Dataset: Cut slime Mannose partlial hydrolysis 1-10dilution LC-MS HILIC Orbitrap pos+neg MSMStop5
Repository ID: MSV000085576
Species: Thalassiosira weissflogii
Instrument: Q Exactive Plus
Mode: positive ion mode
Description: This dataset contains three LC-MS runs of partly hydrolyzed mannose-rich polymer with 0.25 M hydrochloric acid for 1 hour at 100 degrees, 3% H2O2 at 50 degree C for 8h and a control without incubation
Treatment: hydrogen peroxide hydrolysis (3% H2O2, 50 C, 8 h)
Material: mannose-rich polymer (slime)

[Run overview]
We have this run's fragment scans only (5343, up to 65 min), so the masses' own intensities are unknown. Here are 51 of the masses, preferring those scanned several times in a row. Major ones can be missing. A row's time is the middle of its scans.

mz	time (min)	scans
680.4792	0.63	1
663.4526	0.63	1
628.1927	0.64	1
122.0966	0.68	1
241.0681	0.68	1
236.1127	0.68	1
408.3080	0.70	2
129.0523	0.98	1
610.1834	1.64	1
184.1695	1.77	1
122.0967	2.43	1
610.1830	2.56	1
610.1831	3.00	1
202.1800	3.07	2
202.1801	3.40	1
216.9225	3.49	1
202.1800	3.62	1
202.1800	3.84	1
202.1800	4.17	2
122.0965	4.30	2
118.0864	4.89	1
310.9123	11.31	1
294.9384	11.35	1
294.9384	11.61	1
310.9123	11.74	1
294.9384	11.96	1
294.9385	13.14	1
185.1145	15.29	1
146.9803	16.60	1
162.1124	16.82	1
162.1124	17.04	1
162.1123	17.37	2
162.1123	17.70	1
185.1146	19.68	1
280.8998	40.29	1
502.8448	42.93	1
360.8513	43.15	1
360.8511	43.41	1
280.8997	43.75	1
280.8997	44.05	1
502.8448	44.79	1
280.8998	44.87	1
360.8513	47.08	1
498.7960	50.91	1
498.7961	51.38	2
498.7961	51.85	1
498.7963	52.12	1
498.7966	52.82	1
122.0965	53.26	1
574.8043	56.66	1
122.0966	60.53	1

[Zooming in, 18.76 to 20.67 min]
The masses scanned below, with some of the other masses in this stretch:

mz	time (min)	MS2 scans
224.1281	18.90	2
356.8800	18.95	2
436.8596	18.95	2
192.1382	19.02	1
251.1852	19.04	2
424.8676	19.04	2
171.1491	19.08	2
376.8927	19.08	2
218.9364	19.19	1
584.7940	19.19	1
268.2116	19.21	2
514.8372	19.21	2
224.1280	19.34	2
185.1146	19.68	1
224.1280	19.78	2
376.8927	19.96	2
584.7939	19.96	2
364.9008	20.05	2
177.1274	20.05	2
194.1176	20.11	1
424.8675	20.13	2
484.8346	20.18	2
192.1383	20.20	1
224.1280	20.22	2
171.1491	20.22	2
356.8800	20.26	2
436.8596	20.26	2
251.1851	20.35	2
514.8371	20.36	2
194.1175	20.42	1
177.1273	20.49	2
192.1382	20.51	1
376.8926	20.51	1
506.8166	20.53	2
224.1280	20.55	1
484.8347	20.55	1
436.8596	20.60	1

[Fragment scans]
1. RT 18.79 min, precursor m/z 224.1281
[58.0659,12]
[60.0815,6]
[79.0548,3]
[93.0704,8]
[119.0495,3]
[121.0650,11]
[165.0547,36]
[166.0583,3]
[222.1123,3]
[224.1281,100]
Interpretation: Composition C12H18NO3+; not identified further.
Peak formulas, by exact mass:
- m/z 58.0659 C3H8N+ (loss of C9H10O3)
- m/z 60.0815 C3H10N+ (loss of C9H8O3)
- m/z 79.0548 C6H7+ (loss of C6H11NO3)
- m/z 93.0704 C7H9+ (loss of C5H9NO3)
- m/z 119.0495 C8H7O+ (loss of C4H11NO2)
- m/z 121.0650 C8H9O+ (loss of C4H9NO2)
- m/z 165.0547 C9H9O3+ (loss of C3H9N)
- m/z 224.1281 precursor

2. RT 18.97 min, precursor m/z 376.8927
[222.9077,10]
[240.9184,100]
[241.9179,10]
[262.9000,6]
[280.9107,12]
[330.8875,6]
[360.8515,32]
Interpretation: Reads as inorganic or metal-containing ion.

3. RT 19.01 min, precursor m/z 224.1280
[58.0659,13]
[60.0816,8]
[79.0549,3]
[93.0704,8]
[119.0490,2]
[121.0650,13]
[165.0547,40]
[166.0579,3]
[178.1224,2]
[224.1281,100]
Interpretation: Composition C12H18NO3+; not identified further.
Peak formulas, by exact mass:
- m/z 58.0659 C3H8N+ (loss of C9H10O3)
- m/z 60.0816 C3H10N+ (loss of C9H8O3)
- m/z 79.0549 C6H7+ (loss of C6H11NO3)
- m/z 93.0704 C7H9+ (loss of C5H9NO3)
- m/z 119.0490 C8H7O+ (loss of C4H11NO2)
- m/z 121.0650 C8H9O+ (loss of C4H9NO2)
- m/z 165.0547 C9H9O3+ (loss of C3H9N)
- m/z 178.1224 C11H16NO+ (loss of CH2O2)
- m/z 224.1281 precursor

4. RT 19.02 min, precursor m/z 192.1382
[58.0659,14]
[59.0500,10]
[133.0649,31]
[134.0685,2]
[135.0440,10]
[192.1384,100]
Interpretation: Likely formula C12H17NO ([M+H]+, ion C12H18NO+).
Peak formulas, by exact mass:
- m/z 58.0659 C3H8N+ (loss of C9H10O)
- m/z 59.0500 C3H7O+ (loss of C9H11N)
- m/z 133.0649 C9H9O+ (loss of C3H9N)
- m/z 192.1384 precursor

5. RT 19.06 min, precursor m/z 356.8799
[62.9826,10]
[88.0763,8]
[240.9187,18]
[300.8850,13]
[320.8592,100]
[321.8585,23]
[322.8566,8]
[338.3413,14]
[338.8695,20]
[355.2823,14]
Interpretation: Reads as inorganic or metal-containing ion.

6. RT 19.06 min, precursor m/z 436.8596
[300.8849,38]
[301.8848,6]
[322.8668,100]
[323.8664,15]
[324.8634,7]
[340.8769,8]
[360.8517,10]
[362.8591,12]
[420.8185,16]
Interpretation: Reads as inorganic or metal-containing ion.

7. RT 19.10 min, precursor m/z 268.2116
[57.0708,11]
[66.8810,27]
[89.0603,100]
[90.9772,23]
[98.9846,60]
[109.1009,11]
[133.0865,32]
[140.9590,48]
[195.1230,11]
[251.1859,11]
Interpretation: [M+NH4]+ of C12H26O5; probably Tetraethyleneglycol monobutyl ether, CCCCOCCOCCOCCOCCO or a near isomer. Likely class: Organooxygen compounds.
Peak formulas, by exact mass:
- m/z 57.0708 C4H9+
- m/z 89.0603 C4H9O2+
- m/z 109.1009 C8H13+
- m/z 133.0865 C6H13O3+
- m/z 195.1230 C8H19O5+ (loss of C4H11N)
- m/z 251.1859 C12H27O5+ (loss of NH3)
Possible structures for C12H26O5 [M+NH4]+ (probability):
- Tetraethyleneglycol monobutyl ether, CCCCOCCOCCOCCOCCO 42%
- something else 58%

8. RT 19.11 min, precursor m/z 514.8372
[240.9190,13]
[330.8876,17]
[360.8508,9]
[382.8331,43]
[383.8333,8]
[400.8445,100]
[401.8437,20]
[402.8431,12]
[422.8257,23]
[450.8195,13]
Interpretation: Reads as inorganic or metal-containing ion.

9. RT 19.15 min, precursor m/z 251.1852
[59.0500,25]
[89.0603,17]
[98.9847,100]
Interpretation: Composition C12H27O5+; not identified further. Some main peaks are unassigned, so the spectrum may be mixed.

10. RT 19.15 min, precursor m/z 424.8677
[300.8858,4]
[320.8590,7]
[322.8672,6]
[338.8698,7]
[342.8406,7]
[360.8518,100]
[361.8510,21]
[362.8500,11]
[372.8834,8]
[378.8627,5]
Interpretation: Reads as inorganic or metal-containing ion.

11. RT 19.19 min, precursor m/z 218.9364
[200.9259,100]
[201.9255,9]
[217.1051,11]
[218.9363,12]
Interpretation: Reads as inorganic or metal-containing ion.

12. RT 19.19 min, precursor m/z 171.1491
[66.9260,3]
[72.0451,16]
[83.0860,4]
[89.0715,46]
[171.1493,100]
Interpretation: [M+H]+ of C9H18N2O; best candidate, uncertain: 3-Cyclohexyl-1,1-dimethylurea, CN(C)C(=O)NC1CCCCC1.
Peak formulas, by exact mass:
- m/z 72.0451 C3H6NO+ (loss of C6H13N)
- m/z 83.0860 C6H11+ (loss of C3H8N2O)
- m/z 89.0715 C3H9N2O+ (loss of C6H10)
- m/z 171.1493 precursor
Possible structures for C9H18N2O [M+H]+ (probability):
- 3-Cyclohexyl-1,1-dimethylurea, CN(C)C(=O)NC1CCCCC1 65%
- something else 35%

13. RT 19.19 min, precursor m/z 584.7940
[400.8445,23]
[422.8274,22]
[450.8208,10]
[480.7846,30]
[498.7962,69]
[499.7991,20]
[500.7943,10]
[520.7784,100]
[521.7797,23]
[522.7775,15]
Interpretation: Reads as inorganic or metal-containing ion.

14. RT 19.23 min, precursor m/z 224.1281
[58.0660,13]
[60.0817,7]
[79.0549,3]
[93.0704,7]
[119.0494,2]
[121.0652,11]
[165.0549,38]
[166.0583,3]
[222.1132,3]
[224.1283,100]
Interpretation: Composition C12H18NO3+; not identified further.
Peak formulas, by exact mass:
- m/z 58.0660 C3H8N+ (loss of C9H10O3)
- m/z 60.0817 C3H10N+ (loss of C9H8O3)
- m/z 79.0549 C6H7+ (loss of C6H11NO3)
- m/z 93.0704 C7H9+ (loss of C5H9NO3)
- m/z 119.0494 C8H7O+ (loss of C4H11NO2)
- m/z 121.0652 C8H9O+ (loss of C4H9NO2)
- m/z 165.0549 C9H9O3+ (loss of C3H9N)
- m/z 224.1283 precursor

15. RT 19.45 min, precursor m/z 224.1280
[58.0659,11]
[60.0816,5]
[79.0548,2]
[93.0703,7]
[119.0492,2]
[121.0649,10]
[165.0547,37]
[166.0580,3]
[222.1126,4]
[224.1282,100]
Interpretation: Composition C12H18NO3+; not identified further.
Peak formulas, by exact mass:
- m/z 58.0659 C3H8N+ (loss of C9H10O3)
- m/z 60.0816 C3H10N+ (loss of C9H8O3)
- m/z 79.0548 C6H7+ (loss of C6H11NO3)
- m/z 93.0703 C7H9+ (loss of C5H9NO3)
- m/z 119.0492 C8H7O+ (loss of C4H11NO2)
- m/z 121.0649 C8H9O+ (loss of C4H9NO2)
- m/z 165.0547 C9H9O3+ (loss of C3H9N)
- m/z 224.1282 precursor

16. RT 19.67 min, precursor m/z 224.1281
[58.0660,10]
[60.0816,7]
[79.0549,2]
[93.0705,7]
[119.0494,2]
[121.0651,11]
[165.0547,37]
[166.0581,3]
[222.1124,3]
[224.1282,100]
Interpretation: Composition C12H18NO3+; not identified further.
Peak formulas, by exact mass:
- m/z 58.0660 C3H8N+ (loss of C9H10O3)
- m/z 60.0816 C3H10N+ (loss of C9H8O3)
- m/z 79.0549 C6H7+ (loss of C6H11NO3)
- m/z 93.0705 C7H9+ (loss of C5H9NO3)
- m/z 119.0494 C8H7O+ (loss of C4H11NO2)
- m/z 121.0651 C8H9O+ (loss of C4H9NO2)
- m/z 165.0547 C9H9O3+ (loss of C3H9N)
- m/z 224.1282 precursor

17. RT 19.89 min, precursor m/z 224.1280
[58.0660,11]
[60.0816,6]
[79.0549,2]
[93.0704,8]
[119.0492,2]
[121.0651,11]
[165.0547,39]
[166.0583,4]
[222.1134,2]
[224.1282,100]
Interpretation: Composition C12H18NO3+; not identified further.
Peak formulas, by exact mass:
- m/z 58.0660 C3H8N+ (loss of C9H10O3)
- m/z 60.0816 C3H10N+ (loss of C9H8O3)
- m/z 79.0549 C6H7+ (loss of C6H11NO3)
- m/z 93.0704 C7H9+ (loss of C5H9NO3)
- m/z 119.0492 C8H7O+ (loss of C4H11NO2)
- m/z 121.0651 C8H9O+ (loss of C4H9NO2)
- m/z 165.0547 C9H9O3+ (loss of C3H9N)
- m/z 224.1282 precursor

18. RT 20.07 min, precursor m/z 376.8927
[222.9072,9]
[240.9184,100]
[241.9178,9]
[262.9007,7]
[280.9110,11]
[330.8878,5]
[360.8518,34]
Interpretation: Reads as inorganic or metal-containing ion.

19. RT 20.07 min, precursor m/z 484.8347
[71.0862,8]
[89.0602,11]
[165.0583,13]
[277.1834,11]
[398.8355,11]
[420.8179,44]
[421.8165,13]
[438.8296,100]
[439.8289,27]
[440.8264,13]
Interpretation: Reads as inorganic or metal-containing ion.

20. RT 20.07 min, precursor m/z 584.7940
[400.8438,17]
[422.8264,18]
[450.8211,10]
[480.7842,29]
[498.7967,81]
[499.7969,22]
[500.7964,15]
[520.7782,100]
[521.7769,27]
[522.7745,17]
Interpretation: Reads as inorganic or metal-containing ion.

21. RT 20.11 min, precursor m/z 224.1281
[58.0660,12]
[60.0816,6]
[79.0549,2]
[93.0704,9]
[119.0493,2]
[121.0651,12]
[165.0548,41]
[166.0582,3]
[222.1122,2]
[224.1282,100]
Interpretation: Composition C12H18NO3+; not identified further.
Peak formulas, by exact mass:
- m/z 58.0660 C3H8N+ (loss of C9H10O3)
- m/z 60.0816 C3H10N+ (loss of C9H8O3)
- m/z 79.0549 C6H7+ (loss of C6H11NO3)
- m/z 93.0704 C7H9+ (loss of C5H9NO3)
- m/z 119.0493 C8H7O+ (loss of C4H11NO2)
- m/z 121.0651 C8H9O+ (loss of C4H9NO2)
- m/z 165.0548 C9H9O3+ (loss of C3H9N)
- m/z 224.1282 precursor

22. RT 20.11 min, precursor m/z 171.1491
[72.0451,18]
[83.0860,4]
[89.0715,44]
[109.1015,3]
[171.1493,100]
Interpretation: [M+H]+ of C9H18N2O; best candidate, uncertain: 3-Cyclohexyl-1,1-dimethylurea, CN(C)C(=O)NC1CCCCC1.
Peak formulas, by exact mass:
- m/z 72.0451 C3H6NO+ (loss of C6H13N)
- m/z 83.0860 C6H11+ (loss of C3H8N2O)
- m/z 89.0715 C3H9N2O+ (loss of C6H10)
- m/z 109.1015 C8H13+ (loss of CH6N2O)
- m/z 171.1493 precursor
Possible structures for C9H18N2O [M+H]+ (probability):
- 3-Cyclohexyl-1,1-dimethylurea, CN(C)C(=O)NC1CCCCC1 66%
- something else 34%

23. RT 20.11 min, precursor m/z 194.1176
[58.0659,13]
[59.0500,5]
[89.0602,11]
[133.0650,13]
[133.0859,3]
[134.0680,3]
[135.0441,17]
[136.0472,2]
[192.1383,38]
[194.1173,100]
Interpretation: Likely formula C11H15NO2 ([M+H]+, ion C11H16NO2+).
Peak formulas, by exact mass:
- m/z 58.0659 C3H8N+ (loss of C8H8O2)
- m/z 59.0500 C3H7O+ (loss of C8H9NO)
- m/z 133.0650 C9H9O+ (loss of C2H7NO)
- m/z 135.0441 C8H7O2+ (loss of C3H9N)
- m/z 194.1173 precursor
Possible structures for C11H15NO2 [M+H]+ (probability):
- 3,4-Methylenedioxy-N-methylamphetamine (MDMA), CNC(C)Cc1ccc2c(c1)OCO2 44%
- 1-(3H-1,2-benzodioxol-6-yl)-N-methylpropan-2-amine, CNC(C)Cc1ccc2c(c1)OOC2 6%
- CNC(C)Cc1cccc(C(=O)O)c1 (in silico) 4%
- something else 46%

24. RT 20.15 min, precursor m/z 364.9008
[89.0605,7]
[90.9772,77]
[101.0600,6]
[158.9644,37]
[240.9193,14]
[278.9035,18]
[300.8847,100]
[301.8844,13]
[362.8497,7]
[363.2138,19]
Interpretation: Reads as inorganic or metal-containing ion.

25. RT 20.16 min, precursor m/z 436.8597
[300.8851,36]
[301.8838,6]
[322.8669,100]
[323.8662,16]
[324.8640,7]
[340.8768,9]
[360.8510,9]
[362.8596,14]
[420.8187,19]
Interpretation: Reads as inorganic or metal-containing ion.

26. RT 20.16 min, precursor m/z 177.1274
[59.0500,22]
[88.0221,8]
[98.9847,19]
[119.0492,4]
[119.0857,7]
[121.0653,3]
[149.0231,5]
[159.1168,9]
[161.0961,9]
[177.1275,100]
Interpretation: Likely formula C12H16O ([M+H]+, ion C12H17O+).
Peak formulas, by exact mass:
- m/z 59.0500 C3H7O+ (loss of C9H10)
- m/z 119.0492 C8H7O+ (loss of C4H10)
- m/z 119.0857 C9H11+ (loss of C3H6O)
- m/z 121.0653 C8H9O+ (loss of C4H8)
- m/z 159.1168 C12H15+ (loss of H2O)
- m/z 161.0961 C11H13O+ (loss of CH4)
- m/z 177.1275 precursor

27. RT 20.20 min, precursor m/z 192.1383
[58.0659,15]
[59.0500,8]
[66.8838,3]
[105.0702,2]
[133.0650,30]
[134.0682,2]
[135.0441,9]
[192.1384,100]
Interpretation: Likely formula C12H17NO ([M+H]+, ion C12H18NO+).
Peak formulas, by exact mass:
- m/z 58.0659 C3H8N+ (loss of C9H10O)
- m/z 59.0500 C3H7O+ (loss of C9H11N)
- m/z 105.0702 C8H9+ (loss of C4H9NO)
- m/z 133.0650 C9H9O+ (loss of C3H9N)
- m/z 192.1384 precursor

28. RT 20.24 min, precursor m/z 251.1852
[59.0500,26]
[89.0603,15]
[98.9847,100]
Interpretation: Composition C12H27O5+; not identified further. Some main peaks are unassigned, so the spectrum may be mixed.

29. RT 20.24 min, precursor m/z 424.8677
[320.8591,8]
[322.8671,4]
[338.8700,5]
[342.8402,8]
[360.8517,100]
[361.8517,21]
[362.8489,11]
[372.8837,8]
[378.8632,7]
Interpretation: Reads as inorganic or metal-containing ion.

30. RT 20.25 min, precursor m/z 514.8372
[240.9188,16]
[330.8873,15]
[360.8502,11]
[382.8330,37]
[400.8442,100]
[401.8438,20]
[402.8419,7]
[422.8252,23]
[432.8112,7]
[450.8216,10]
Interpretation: Reads as inorganic or metal-containing ion.

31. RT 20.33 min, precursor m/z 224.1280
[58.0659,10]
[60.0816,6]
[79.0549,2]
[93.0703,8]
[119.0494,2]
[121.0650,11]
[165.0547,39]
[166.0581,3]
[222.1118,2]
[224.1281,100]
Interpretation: Composition C12H18NO3+; not identified further.
Peak formulas, by exact mass:
- m/z 58.0659 C3H8N+ (loss of C9H10O3)
- m/z 60.0816 C3H10N+ (loss of C9H8O3)
- m/z 79.0549 C6H7+ (loss of C6H11NO3)
- m/z 93.0703 C7H9+ (loss of C5H9NO3)
- m/z 119.0494 C8H7O+ (loss of C4H11NO2)
- m/z 121.0650 C8H9O+ (loss of C4H9NO2)
- m/z 165.0547 C9H9O3+ (loss of C3H9N)
- m/z 224.1281 precursor

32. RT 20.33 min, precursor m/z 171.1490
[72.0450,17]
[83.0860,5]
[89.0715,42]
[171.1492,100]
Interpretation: [M+H]+ of C9H18N2O; best candidate, uncertain: 3-Cyclohexyl-1,1-dimethylurea, CN(C)C(=O)NC1CCCCC1.
Peak formulas, by exact mass:
- m/z 72.0450 C3H6NO+ (loss of C6H13N)
- m/z 83.0860 C6H11+ (loss of C3H8N2O)
- m/z 89.0715 C3H9N2O+ (loss of C6H10)
- m/z 171.1492 precursor
Possible structures for C9H18N2O [M+H]+ (probability):
- 3-Cyclohexyl-1,1-dimethylurea, CN(C)C(=O)NC1CCCCC1 66%
- something else 34%

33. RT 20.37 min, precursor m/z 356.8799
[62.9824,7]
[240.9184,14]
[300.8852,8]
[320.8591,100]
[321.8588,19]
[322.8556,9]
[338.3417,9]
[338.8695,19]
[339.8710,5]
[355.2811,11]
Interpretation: Reads as inorganic or metal-containing ion.

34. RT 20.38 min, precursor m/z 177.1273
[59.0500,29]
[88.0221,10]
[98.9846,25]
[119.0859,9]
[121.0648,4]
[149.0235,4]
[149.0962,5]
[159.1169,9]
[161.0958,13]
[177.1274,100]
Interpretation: Likely formula C12H16O ([M+H]+, ion C12H17O+).
Peak formulas, by exact mass:
- m/z 59.0500 C3H7O+ (loss of C9H10)
- m/z 119.0859 C9H11+ (loss of C3H6O)
- m/z 121.0648 C8H9O+ (loss of C4H8)
- m/z 149.0962 C10H13O+ (loss of C2H4)
- m/z 159.1169 C12H15+ (loss of H2O)
- m/z 161.0958 C11H13O+ (loss of CH4)
- m/z 177.1274 precursor

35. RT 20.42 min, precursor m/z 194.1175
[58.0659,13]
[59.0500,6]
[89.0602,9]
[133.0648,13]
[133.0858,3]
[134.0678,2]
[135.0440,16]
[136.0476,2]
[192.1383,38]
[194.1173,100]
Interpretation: Likely formula C11H15NO2 ([M+H]+, ion C11H16NO2+).
Peak formulas, by exact mass:
- m/z 58.0659 C3H8N+ (loss of C8H8O2)
- m/z 59.0500 C3H7O+ (loss of C8H9NO)
- m/z 133.0648 C9H9O+ (loss of C2H7NO)
- m/z 135.0440 C8H7O2+ (loss of C3H9N)
- m/z 194.1173 precursor
Possible structures for C11H15NO2 [M+H]+ (probability):
- 3,4-Methylenedioxy-N-methylamphetamine (MDMA), CNC(C)Cc1ccc2c(c1)OCO2 44%
- 1-(3H-1,2-benzodioxol-6-yl)-N-methylpropan-2-amine, CNC(C)Cc1ccc2c(c1)OOC2 5%
- CNC(C)Cc1cccc(C(=O)O)c1 (in silico) 4%
- something else 47%

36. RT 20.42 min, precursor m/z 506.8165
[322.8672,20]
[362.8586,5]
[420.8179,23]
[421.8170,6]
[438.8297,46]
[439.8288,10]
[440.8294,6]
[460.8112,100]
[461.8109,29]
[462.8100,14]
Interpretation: Reads as inorganic or metal-containing ion.

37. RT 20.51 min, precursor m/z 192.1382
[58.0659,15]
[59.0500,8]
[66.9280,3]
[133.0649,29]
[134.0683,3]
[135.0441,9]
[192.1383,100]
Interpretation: Likely formula C12H17NO ([M+H]+, ion C12H18NO+).
Peak formulas, by exact mass:
- m/z 58.0659 C3H8N+ (loss of C9H10O)
- m/z 59.0500 C3H7O+ (loss of C9H11N)
- m/z 133.0649 C9H9O+ (loss of C3H9N)
- m/z 192.1383 precursor

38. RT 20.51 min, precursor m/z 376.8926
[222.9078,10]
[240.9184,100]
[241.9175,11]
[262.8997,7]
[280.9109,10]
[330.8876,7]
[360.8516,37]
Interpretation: Reads as inorganic or metal-containing ion.

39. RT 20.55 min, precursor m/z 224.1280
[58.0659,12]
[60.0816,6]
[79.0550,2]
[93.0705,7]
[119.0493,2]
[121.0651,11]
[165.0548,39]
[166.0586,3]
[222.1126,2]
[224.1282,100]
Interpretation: Composition C12H18NO3+; not identified further.
Peak formulas, by exact mass:
- m/z 58.0659 C3H8N+ (loss of C9H10O3)
- m/z 60.0816 C3H10N+ (loss of C9H8O3)
- m/z 79.0550 C6H7+ (loss of C6H11NO3)
- m/z 93.0705 C7H9+ (loss of C5H9NO3)
- m/z 119.0493 C8H7O+ (loss of C4H11NO2)
- m/z 121.0651 C8H9O+ (loss of C4H9NO2)
- m/z 165.0548 C9H9O3+ (loss of C3H9N)
- m/z 224.1282 precursor

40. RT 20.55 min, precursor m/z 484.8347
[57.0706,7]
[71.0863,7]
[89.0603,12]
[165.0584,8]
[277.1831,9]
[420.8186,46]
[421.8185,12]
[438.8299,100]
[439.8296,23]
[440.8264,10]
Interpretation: Reads as inorganic or metal-containing ion.

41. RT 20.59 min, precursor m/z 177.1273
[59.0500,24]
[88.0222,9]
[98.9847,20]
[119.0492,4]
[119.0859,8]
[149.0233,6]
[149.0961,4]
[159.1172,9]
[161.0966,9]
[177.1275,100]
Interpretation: Likely formula C12H16O ([M+H]+, ion C12H17O+).
Peak formulas, by exact mass:
- m/z 59.0500 C3H7O+ (loss of C9H10)
- m/z 119.0492 C8H7O+ (loss of C4H10)
- m/z 119.0859 C9H11+ (loss of C3H6O)
- m/z 149.0961 C10H13O+ (loss of C2H4)
- m/z 159.1172 C12H15+ (loss of H2O)
- m/z 161.0966 C11H13O+ (loss of CH4)
- m/z 177.1275 precursor

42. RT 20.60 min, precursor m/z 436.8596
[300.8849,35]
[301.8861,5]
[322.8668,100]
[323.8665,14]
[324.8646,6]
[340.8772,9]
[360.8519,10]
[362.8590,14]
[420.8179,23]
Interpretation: Reads as inorganic or metal-containing ion.

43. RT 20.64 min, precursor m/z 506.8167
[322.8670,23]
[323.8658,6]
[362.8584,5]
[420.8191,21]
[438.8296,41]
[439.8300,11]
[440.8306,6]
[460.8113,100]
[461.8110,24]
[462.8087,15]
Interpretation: Reads as inorganic or metal-containing ion.

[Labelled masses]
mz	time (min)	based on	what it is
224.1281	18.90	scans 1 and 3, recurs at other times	C12H18NO3+ (perhaps background, or a peak's tail)
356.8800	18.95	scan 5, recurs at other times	probably an inorganic or metal-containing ion (perhaps background, or a peak's tail)
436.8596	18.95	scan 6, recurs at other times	probably an inorganic or metal-containing ion (perhaps background, or a peak's tail)
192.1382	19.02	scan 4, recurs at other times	probably C12H17NO [M+H]+ (perhaps background, or a peak's tail)
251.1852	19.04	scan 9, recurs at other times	probably C12H27O5+ (the spectrum may be mixed) (perhaps background, or a peak's tail)
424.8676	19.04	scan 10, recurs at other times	probably an inorganic or metal-containing ion (perhaps background, or a peak's tail)
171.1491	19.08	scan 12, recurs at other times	tentatively 3-Cyclohexyl-1,1-dimethylurea, C9H18N2O [M+H]+ (perhaps background, or a peak's tail)
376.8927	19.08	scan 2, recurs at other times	probably an inorganic or metal-containing ion (perhaps background, or a peak's tail)
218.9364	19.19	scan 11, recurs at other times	probably an inorganic or metal-containing ion (perhaps background, or a peak's tail)
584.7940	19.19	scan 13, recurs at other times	probably an inorganic or metal-containing ion (perhaps background, or a peak's tail)
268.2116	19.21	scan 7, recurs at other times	likely Tetraethyleneglycol monobutyl ether or an isomer, C12H26O5 [M+NH4]+, usually a lab contaminant (perhaps background, or a peak's tail)
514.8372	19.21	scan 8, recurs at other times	probably an inorganic or metal-containing ion (perhaps background, or a peak's tail)
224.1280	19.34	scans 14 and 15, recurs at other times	C12H18NO3+ (perhaps background, or a peak's tail)
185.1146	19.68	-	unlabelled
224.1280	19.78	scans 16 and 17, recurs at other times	C12H18NO3+ (perhaps background, or a peak's tail)
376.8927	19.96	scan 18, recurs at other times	probably an inorganic or metal-containing ion (perhaps background, or a peak's tail)
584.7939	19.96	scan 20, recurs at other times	probably an inorganic or metal-containing ion (perhaps background, or a peak's tail)
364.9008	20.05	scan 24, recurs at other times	probably an inorganic or metal-containing ion (perhaps background, or a peak's tail)
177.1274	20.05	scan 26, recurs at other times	probably C12H16O [M+H]+ (perhaps background, or a peak's tail)
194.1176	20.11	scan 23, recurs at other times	probably C11H15NO2 [M+H]+ (perhaps background, or a peak's tail)
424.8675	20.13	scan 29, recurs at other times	probably an inorganic or metal-containing ion (perhaps background, or a peak's tail)
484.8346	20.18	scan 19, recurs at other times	probably an inorganic or metal-containing ion (perhaps background, or a peak's tail)
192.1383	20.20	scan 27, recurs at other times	probably C12H17NO [M+H]+ (perhaps background, or a peak's tail)
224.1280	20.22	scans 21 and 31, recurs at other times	C12H18NO3+ (perhaps background, or a peak's tail)
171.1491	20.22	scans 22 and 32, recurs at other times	tentatively 3-Cyclohexyl-1,1-dimethylurea, C9H18N2O [M+H]+ (perhaps background, or a peak's tail)
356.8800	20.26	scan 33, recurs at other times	probably an inorganic or metal-containing ion (perhaps background, or a peak's tail)
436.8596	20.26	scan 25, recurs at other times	probably an inorganic or metal-containing ion (perhaps background, or a peak's tail)
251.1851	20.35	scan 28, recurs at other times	probably C12H27O5+ (the spectrum may be mixed) (perhaps background, or a peak's tail)
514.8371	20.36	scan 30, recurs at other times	probably an inorganic or metal-containing ion (perhaps background, or a peak's tail)
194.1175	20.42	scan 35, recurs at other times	probably C11H15NO2 [M+H]+ (perhaps background, or a peak's tail)
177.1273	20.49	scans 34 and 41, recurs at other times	probably C12H16O [M+H]+ (perhaps background, or a peak's tail)
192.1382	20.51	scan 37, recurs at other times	probably C12H17NO [M+H]+ (perhaps background, or a peak's tail)
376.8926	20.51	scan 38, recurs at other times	probably an inorganic or metal-containing ion (perhaps background, or a peak's tail)
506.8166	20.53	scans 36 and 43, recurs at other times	probably an inorganic or metal-containing ion (perhaps background, or a peak's tail)
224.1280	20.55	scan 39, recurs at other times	C12H18NO3+ (perhaps background, or a peak's tail)
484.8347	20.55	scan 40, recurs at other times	probably an inorganic or metal-containing ion (perhaps background, or a peak's tail)
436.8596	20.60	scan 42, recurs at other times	probably an inorganic or metal-containing ion (perhaps background, or a peak's tail)